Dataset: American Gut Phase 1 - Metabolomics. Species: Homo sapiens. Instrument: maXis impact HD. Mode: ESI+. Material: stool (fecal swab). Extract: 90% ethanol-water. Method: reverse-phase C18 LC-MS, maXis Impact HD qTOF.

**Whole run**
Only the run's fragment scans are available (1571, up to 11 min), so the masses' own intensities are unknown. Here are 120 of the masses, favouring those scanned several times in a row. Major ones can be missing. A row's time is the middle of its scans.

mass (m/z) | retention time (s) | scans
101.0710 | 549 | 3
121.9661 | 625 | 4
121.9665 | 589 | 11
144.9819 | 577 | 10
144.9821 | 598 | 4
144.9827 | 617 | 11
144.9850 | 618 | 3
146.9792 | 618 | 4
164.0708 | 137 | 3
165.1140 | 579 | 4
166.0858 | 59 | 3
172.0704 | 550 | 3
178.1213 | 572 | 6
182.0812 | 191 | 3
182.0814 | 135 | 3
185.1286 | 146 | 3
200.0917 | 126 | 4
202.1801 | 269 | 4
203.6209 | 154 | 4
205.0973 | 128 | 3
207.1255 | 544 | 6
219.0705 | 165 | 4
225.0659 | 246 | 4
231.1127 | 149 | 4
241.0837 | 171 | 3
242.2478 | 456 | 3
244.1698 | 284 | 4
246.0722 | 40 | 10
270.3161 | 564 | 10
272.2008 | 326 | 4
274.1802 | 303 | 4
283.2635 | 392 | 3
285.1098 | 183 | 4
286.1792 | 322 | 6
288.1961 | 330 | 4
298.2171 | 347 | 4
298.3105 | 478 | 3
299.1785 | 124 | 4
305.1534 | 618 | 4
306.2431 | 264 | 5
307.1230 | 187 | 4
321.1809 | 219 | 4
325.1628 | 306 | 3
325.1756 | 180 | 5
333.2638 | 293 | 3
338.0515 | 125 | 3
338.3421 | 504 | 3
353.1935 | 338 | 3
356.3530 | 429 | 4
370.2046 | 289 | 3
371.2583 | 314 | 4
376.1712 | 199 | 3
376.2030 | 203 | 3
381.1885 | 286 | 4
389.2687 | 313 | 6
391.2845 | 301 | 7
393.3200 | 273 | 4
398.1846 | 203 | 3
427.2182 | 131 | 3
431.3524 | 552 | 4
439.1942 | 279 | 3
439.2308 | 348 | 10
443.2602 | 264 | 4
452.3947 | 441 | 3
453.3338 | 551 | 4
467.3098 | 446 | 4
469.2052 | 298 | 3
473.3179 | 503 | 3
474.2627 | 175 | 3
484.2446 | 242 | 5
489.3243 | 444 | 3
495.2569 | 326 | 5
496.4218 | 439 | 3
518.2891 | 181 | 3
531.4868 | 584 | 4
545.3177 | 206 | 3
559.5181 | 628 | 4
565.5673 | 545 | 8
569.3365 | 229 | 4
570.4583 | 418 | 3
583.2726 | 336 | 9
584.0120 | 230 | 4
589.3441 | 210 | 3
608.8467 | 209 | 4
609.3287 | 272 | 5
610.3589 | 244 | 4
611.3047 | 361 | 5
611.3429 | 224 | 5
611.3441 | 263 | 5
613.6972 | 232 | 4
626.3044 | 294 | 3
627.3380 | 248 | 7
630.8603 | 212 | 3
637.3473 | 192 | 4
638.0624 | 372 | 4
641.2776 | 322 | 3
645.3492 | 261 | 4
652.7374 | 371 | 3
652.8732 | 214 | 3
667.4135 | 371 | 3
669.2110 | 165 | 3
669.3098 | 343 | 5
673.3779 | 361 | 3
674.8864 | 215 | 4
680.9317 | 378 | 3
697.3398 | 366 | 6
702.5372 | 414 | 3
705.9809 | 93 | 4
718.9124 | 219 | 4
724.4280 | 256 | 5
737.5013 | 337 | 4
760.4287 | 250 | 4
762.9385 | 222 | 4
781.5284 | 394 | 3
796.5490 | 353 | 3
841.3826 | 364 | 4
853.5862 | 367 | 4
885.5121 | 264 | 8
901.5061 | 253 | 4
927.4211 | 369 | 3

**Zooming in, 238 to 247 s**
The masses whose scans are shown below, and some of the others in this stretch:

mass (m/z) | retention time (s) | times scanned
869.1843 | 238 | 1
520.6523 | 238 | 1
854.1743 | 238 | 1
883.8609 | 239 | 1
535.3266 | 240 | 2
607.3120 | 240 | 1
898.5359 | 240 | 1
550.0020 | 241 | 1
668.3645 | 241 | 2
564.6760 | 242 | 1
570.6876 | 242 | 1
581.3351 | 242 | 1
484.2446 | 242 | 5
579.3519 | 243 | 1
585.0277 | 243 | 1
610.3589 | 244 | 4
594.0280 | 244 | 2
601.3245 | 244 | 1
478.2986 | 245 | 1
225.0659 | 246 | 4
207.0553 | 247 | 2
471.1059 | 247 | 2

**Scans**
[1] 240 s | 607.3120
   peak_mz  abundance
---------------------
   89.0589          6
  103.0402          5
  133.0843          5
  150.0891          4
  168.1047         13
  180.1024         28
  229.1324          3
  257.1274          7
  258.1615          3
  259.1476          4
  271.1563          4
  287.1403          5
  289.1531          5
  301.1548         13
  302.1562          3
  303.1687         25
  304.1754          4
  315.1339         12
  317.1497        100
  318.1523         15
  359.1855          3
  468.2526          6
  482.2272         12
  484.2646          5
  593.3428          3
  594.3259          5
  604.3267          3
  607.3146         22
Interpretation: Ion formula probably C33H43N4O7+. A better scan would help confirm this. Estimated probability 0.76.
Candidates for C33H42N4O7 [M+H]+, with the chance of each:
  CCC1=C(C)C(Cc2[nH]c(CC34NC(C=C5NC(=O)C(C)C5CC)=C(C)C3(CCC(=O)O)O4)c(CCC(=O)O)c2C)=NC1=O: 10%
  C=CC1=C(C)C(Cc2[nH]c(Cc3[nH]c(C=C4NC(=O)C(C)C4CC)c(C)c3CCC(=O)O)c(CCC(=O)O)c2C)N2OC12O: 5%
  C=CC1=C(C)C(Cc2[nH]c(Cc3[nH]c(C=C4NC(=O)C(C)C4CC)c(C)c3CC(O)C(=O)O)c(CCC(=O)O)c2C)NC1=O: 4%
  CCC1C(=Cc2[nH]c(Cc3[nH]c(CC4NC(=O)C(C=CO)=C4C)c(C)c3CCC(=O)O)c(CCC(=O)O)c2C)NC(=O)C1C: 3%
  CC=C1C(=O)NC(Cc2[nH]c(Cc3[nH]c(C=C4NC(=O)C(C)C4CC)c(C)c3CCC(=O)O)c(CCC(=O)O)c2C)C1=CO: 3%
  none of these: 75%
Annotated peaks:
  m/z 180.1024 C10H14NO2+
  m/z 257.1274 C15H17N2O2+
  m/z 289.1531 C16H21N2O3+
  m/z 301.1548 C17H21N2O3+
  m/z 303.1687 C17H23N2O3+
  m/z 315.1339 C17H19N2O4+
  m/z 317.1497 C17H21N2O4+
  m/z 468.2526 C31H34NO3+ loss of C2H9N3O4
  m/z 482.2272 C26H32N3O6+ loss of C7H11NO
  m/z 607.3146 C33H43N4O7+ (precursor)

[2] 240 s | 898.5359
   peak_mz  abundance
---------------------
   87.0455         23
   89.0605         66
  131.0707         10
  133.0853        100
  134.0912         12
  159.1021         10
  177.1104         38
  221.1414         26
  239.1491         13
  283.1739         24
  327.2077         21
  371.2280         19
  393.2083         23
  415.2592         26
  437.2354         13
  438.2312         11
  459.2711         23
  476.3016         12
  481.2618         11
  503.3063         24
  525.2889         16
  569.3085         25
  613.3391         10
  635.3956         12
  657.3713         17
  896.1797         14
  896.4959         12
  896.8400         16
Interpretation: By mass alone: 159.1021 C8H15O3+, 131.0707 C6H11O3+.

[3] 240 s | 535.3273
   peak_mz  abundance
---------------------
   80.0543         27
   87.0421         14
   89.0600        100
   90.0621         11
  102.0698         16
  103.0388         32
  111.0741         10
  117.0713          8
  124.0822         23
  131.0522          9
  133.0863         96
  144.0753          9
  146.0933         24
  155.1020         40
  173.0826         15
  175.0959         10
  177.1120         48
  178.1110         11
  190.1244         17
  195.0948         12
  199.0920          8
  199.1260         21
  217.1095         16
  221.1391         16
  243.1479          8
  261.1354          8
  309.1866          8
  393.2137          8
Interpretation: Ion formula probably C30H47O8+. A better scan would help confirm this. Estimated probability 0.66.
Annotated peaks:
  m/z 103.0388 C4H7O3+
  m/z 175.0959 C8H15O4+

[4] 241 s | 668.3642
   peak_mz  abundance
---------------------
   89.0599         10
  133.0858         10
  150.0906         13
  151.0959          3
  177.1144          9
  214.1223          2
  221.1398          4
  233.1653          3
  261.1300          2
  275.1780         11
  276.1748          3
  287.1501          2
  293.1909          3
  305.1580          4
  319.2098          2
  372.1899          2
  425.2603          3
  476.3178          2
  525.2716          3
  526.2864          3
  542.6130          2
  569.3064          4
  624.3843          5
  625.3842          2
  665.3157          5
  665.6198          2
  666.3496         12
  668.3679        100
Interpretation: By mass alone: 89.0599 C4H9O2+. Candidate ion formulas, none certain: C34H54NO12+ 0.30.

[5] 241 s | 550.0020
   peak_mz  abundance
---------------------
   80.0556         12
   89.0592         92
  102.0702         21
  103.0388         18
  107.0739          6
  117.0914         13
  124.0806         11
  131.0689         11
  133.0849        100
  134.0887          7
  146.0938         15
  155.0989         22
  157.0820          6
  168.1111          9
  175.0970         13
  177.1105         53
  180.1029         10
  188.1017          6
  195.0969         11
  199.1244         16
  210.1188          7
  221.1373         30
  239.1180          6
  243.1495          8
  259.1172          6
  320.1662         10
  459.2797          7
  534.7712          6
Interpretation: By mass alone: 117.0914 C6H13O2+, 103.0388 C4H7O3+, 89.0592 C4H9O2+.

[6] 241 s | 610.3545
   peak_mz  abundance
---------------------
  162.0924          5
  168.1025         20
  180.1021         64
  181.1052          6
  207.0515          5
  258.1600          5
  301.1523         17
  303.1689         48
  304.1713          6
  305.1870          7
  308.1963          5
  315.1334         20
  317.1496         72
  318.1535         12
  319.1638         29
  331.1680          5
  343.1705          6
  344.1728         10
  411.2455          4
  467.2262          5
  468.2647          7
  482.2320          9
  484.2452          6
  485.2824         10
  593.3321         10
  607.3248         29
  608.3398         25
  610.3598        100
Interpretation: C33H48N5O6+; most likely C33H44N4O6 as [M+NH4]+. No structure assigned. Estimated probability 0.86. Likely class: Tetrapyrroles and derivatives.
Candidates for C33H44N4O6 [M+NH4]+, with the chance of each:
  Urobilinogen, CCC1=C(C)C(Cc2[nH]c(Cc3[nH]c(CC4NC(=O)C(C)=C4CC)c(C)c3CCC(=O)O)c(CCC(=O)O)c2C)NC1=O: 40%
  CCC1=C(C)C(Cc2[nH]c(Cc3[nH]c(CC4NC(=O)C(CC)=C4C)c(C)c3CCC(=O)O)c(CCC(=O)O)c2C)NC1=O: 3%
  none of these: 57%
Annotated peaks:
  m/z 168.1025 C9H14NO2+
  m/z 180.1021 C10H14NO2+
  m/z 207.0515 C8H7N4O3+
  m/z 258.1600 C15H20N3O+
  m/z 303.1689 C17H23N2O3+
  m/z 305.1870 C17H25N2O3+
  m/z 308.1963 C16H26N3O3+
  m/z 315.1334 C17H19N2O4+
  m/z 317.1496 C17H21N2O4+
  m/z 319.1638 C17H23N2O4+
  m/z 331.1680 C23H23O2+
  m/z 343.1705 C24H23O2+
  m/z 467.2262 C25H31N4O5+ loss of C8H17NO
  m/z 468.2647 C30H34N3O2+
  m/z 593.3321 C33H45N4O6+ loss of NH3
  m/z 610.3598 C33H48N5O6+ (precursor)

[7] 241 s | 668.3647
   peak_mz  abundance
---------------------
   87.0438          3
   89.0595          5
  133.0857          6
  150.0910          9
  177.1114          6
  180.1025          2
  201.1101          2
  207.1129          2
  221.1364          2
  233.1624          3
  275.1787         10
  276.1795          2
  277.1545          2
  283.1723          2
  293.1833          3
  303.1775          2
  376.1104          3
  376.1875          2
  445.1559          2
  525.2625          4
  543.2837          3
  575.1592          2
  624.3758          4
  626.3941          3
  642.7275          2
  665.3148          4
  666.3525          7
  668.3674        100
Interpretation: Neutral losses: CO2 to 624.3758. By mass alone: 89.0595 C4H9O2+, 87.0438 C4H7O2+.

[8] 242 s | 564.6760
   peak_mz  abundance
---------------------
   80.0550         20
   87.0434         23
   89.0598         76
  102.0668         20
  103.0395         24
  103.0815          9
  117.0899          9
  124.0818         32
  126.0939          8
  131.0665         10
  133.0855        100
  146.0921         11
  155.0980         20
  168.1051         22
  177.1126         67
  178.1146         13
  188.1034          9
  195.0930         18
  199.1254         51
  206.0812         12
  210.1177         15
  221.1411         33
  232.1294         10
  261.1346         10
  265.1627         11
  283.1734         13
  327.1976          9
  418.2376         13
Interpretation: By mass alone: 103.0395 C4H7O3+, 89.0598 C4H9O2+, 87.0434 C4H7O2+.

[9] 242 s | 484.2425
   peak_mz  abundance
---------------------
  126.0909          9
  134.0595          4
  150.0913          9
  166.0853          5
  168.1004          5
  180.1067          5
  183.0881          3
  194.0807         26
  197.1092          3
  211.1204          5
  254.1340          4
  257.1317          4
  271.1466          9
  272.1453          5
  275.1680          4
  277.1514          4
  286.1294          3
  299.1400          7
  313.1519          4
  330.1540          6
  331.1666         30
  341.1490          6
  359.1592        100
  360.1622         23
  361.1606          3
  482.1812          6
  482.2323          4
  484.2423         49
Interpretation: The ion is C26H34N3O6+. Estimated probability 0.98. Likely class: Tetrapyrroles and derivatives.
Annotated peaks:
  m/z 126.0909 C7H12NO+
  m/z 150.0913 C9H12NO+
  m/z 166.0853 C9H12NO2+
  m/z 194.0807 C10H12NO3+
  m/z 257.1317 C20H17+
  m/z 271.1466 C21H19+
  m/z 299.1400 C17H19N2O3+ loss of C9H15NO3
  m/z 341.1490 C19H21N2O4+ loss of C7H13NO2
  m/z 359.1592 C19H23N2O5+ loss of C7H11NO
  m/z 484.2423 C26H34N3O6+ (precursor)

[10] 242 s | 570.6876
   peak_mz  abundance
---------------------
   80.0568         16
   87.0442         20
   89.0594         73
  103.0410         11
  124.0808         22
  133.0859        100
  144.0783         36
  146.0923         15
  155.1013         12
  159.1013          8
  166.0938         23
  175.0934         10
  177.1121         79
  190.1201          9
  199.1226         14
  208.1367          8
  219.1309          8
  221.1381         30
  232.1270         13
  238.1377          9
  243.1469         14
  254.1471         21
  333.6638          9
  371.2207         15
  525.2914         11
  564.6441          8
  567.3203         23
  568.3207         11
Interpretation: By mass alone: 89.0594 C4H9O2+, 87.0442 C4H7O2+.

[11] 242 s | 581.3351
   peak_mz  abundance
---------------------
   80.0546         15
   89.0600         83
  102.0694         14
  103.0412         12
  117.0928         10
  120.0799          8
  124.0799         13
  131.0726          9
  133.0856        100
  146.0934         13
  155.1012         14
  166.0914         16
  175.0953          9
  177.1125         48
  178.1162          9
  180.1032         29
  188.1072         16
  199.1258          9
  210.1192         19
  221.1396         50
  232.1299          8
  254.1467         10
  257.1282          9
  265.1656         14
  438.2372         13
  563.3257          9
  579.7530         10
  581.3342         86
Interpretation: By mass alone: 120.0799 C8H10N+, 89.0600 C4H9O2+.

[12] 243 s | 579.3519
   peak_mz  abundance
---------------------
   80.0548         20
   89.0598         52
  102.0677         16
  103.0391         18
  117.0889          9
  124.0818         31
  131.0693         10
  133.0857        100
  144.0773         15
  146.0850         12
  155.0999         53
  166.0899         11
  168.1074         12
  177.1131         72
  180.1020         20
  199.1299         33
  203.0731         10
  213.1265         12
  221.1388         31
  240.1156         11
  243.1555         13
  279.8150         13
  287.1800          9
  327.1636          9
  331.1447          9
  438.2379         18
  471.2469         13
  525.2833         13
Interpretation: Ion formula probably C32H51O9+. A better scan would help confirm this.

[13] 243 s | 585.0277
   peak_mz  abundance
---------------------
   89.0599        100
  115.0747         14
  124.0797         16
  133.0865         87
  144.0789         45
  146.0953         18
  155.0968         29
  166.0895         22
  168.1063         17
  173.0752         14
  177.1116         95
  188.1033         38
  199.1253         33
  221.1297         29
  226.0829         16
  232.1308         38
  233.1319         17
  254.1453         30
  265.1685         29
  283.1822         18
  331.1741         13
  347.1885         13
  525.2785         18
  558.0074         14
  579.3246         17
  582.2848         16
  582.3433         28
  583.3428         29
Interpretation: By mass alone: 146.0953 C10H12N+, 89.0599 C4H9O2+.

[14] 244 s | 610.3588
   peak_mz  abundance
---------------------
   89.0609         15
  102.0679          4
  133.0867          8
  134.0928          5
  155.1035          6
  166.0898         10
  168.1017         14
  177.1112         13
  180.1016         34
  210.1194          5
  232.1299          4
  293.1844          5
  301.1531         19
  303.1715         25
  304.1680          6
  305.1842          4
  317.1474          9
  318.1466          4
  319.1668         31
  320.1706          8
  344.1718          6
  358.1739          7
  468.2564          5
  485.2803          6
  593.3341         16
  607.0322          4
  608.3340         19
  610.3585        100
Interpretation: Ion formula probably C33H48N5O6+. Estimated probability 0.89. Likely class: Tetrapyrroles and derivatives.
Annotated peaks:
  m/z 134.0928 C4H12N3O2+
  m/z 168.1017 C9H14NO2+
  m/z 180.1016 C10H14NO2+
  m/z 210.1194 C5H16N5O4+
  m/z 293.1844 C16H25N2O3+
  m/z 301.1531 C17H21N2O3+
  m/z 303.1715 C17H23N2O3+
  m/z 304.1680 C21H22NO+
  m/z 344.1718 C17H22N5O3+
  m/z 358.1739 C19H24N3O4+
  m/z 485.2803 C31H37N2O3+
  m/z 593.3341 C33H45N4O6+ loss of NH3
  m/z 610.3585 C33H48N5O6+ (precursor)

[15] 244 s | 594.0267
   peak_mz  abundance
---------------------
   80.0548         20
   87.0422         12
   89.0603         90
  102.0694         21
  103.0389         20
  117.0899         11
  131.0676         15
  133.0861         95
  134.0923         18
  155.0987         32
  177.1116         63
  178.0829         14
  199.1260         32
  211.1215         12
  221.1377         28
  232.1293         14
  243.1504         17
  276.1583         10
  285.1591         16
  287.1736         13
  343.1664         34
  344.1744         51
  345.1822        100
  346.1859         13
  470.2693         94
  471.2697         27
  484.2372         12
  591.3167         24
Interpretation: By mass alone: 103.0389 C4H7O3+, 89.0603 C4H9O2+.

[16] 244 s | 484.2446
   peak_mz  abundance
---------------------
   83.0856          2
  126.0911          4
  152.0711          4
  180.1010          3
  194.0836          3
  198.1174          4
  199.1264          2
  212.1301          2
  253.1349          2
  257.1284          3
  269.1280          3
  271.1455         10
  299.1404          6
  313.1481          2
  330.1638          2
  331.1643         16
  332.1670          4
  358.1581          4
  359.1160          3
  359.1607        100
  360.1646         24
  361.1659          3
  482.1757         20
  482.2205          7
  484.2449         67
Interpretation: Ion formula probably C26H34N3O6+. A better scan would help confirm this. Estimated probability 0.53.
Annotated peaks:
  m/z 331.1643 C18H23N2O4+ loss of C8H11NO2
  m/z 359.1607 C19H23N2O5+ loss of C7H11NO
  m/z 484.2449 C26H34N3O6+ (precursor)

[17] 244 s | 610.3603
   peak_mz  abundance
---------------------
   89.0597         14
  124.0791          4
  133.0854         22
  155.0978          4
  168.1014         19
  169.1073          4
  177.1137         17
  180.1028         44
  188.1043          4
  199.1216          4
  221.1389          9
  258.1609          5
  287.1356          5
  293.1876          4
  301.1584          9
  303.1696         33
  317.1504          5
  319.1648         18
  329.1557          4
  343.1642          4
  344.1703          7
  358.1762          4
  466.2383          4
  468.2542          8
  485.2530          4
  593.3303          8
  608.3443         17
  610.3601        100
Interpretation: C33H48N5O6+; most likely C33H44N4O6 as [M+NH4]+. No structure assigned. Estimated probability 0.84.
Candidates for C33H44N4O6 [M+NH4]+, with the chance of each:
  Urobilinogen, CCC1=C(C)C(Cc2[nH]c(Cc3[nH]c(CC4NC(=O)C(C)=C4CC)c(C)c3CCC(=O)O)c(CCC(=O)O)c2C)NC1=O: 29%
  none of these: 71%
Annotated peaks:
  m/z 168.1014 C9H14NO2+
  m/z 199.1216 C13H15N2+
  m/z 301.1584 C22H21O+
  m/z 303.1696 C17H23N2O3+
  m/z 317.1504 C17H21N2O4+
  m/z 319.1648 C17H23N2O4+
  m/z 343.1642 C19H23N2O4+
  m/z 344.1703 C17H22N5O3+
  m/z 358.1762 C19H24N3O4+
  m/z 466.2383 C31H32NO3+
  m/z 468.2542 C31H34NO3+
  m/z 593.3303 C33H45N4O6+ loss of NH3
  m/z 610.3601 C33H48N5O6+ (precursor)

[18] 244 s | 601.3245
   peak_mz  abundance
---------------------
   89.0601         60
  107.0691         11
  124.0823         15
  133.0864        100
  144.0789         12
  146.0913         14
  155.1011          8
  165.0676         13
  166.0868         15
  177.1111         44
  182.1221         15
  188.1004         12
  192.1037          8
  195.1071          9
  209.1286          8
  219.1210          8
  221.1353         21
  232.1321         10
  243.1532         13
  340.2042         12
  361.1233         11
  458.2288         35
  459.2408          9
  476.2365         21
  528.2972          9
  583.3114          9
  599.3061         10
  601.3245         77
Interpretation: By mass alone: 166.0868 C9H12NO2+, 146.0913 C5H12N3O2+, 107.0691 C4H11O3+, 89.0601 C4H9O2+.

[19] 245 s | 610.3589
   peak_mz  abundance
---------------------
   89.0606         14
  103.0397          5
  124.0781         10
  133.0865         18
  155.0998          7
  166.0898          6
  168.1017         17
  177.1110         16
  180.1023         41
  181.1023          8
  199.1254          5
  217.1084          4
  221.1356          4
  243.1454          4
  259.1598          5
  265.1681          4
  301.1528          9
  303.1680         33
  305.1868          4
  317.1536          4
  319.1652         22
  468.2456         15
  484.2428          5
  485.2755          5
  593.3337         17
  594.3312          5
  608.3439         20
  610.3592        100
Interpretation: C33H48N5O6+; most likely C33H44N4O6 as [M+NH4]+. No structure assigned. Estimated probability 0.89. Likely class: Tetrapyrroles and derivatives.
Candidates, with the chance of each:
  Urobilinogen, CCC1=C(C)C(Cc2[nH]c(Cc3[nH]c(CC4NC(=O)C(C)=C4CC)c(C)c3CCC(=O)O)c(CCC(=O)O)c2C)NC1=O as [M+NH4]+: 47%
  CCC1=C(C)C(Cc2[nH]c(CC3=C(CCC(=O)O)C4(C)NC4(CC4NC(O)C(C)C4CC)N3)c(CCC(=O)O)c2C)=NC1=O as [M+H]+: 10%
  CCC1=C(C)C(CC2=C(C)C(CCC(=O)O)C(=Cc3[nH]c(CC4=C(CC)C(C)C(=O)N4)c(C)c3CCC(=O)O)N2)NC1=O as [M+NH4]+: 6%
  C=CC1=C(O)NC(Cc2[nH]c(Cc3[nH]c(C=C4NC(=O)C(C)C4CC)c(C)c3CCC(=O)O)c(CCC(=O)O)c2C)C1C as [M+NH4]+: 4%
  CCC1=C(C)C(Cc2[nH]c(CC3=C(CCC(=O)O)C4(CN4)C(CC4NC(O)C(C)C4CC)N3)c(CCC(=O)O)c2C)=NC1=O as [M+H]+: 3%
  none of these: 30%
Annotated peaks:
  m/z 103.0397 C4H7O3+
  m/z 168.1017 C9H14NO2+
  m/z 180.1023 C10H14NO2+
  m/z 217.1084 C11H13N4O+
  m/z 243.1454 C10H19N4O3+
  m/z 265.1681 C18H21N2+
  m/z 305.1868 C17H25N2O3+
  m/z 317.1536 C22H21O2+
  m/z 319.1652 C17H23N2O4+
  m/z 468.2456 C26H34N3O5+ loss of C7H14N2O
  m/z 484.2428 C26H34N3O6+ loss of C7H14N2
  m/z 485.2755 C26H37N4O5+ loss of C7H11NO
  m/z 593.3337 C33H45N4O6+ loss of NH3
  m/z 610.3592 C33H48N5O6+ (precursor)

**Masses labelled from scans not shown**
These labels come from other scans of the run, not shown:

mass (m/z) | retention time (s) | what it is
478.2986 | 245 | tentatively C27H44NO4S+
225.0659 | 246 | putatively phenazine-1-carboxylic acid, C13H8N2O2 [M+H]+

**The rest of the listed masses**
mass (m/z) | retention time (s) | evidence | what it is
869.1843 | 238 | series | probably an ethoxylated polymer, one of a series with steps of C2H4O
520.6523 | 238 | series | probably an ethoxylated polymer, one of a series with steps of C2H4O
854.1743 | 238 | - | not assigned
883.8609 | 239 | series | probably an ethoxylated polymer, one of a series with steps of C2H4O
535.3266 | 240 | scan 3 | tentatively C30H47O8+, in a PEG-type series, so probably a contaminant
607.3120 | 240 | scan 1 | tentatively C33H43N4O7+
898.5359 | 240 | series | probably an ethoxylated polymer, one of a series with steps of C2H4O
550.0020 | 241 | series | probably an ethoxylated polymer, one of a series with steps of C2H4O
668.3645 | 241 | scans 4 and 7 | not assigned
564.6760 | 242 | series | probably an ethoxylated polymer, one of a series with steps of C2H4O
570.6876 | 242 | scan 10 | not assigned
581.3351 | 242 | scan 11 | not assigned
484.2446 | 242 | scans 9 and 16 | C26H34N3O6+
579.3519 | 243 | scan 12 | tentatively C32H51O9+, in a PEG-type series, so probably a contaminant
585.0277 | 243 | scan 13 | not assigned
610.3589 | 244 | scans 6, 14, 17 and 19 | probably C33H44N4O6 [M+NH4]+
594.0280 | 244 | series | probably an ethoxylated polymer, one of a series with steps of C2H4O
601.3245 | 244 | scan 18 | not assigned
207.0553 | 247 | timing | probably [M+H-H2O]+ of the molecule that gives 225.0659 (putatively phenazine-1-carboxylic acid)
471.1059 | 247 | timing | probably [2M+Na]+ of the molecule that gives 225.0659 (putatively phenazine-1-carboxylic acid)

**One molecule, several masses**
- At 246 s, 3 masses probably come from one molecule, putatively phenazine-1-carboxylic acid (C13H8N2O2): 225.0659 [M+H]+, 207.0553 [M+H-H2O]+ and 471.1059 [2M+Na]+.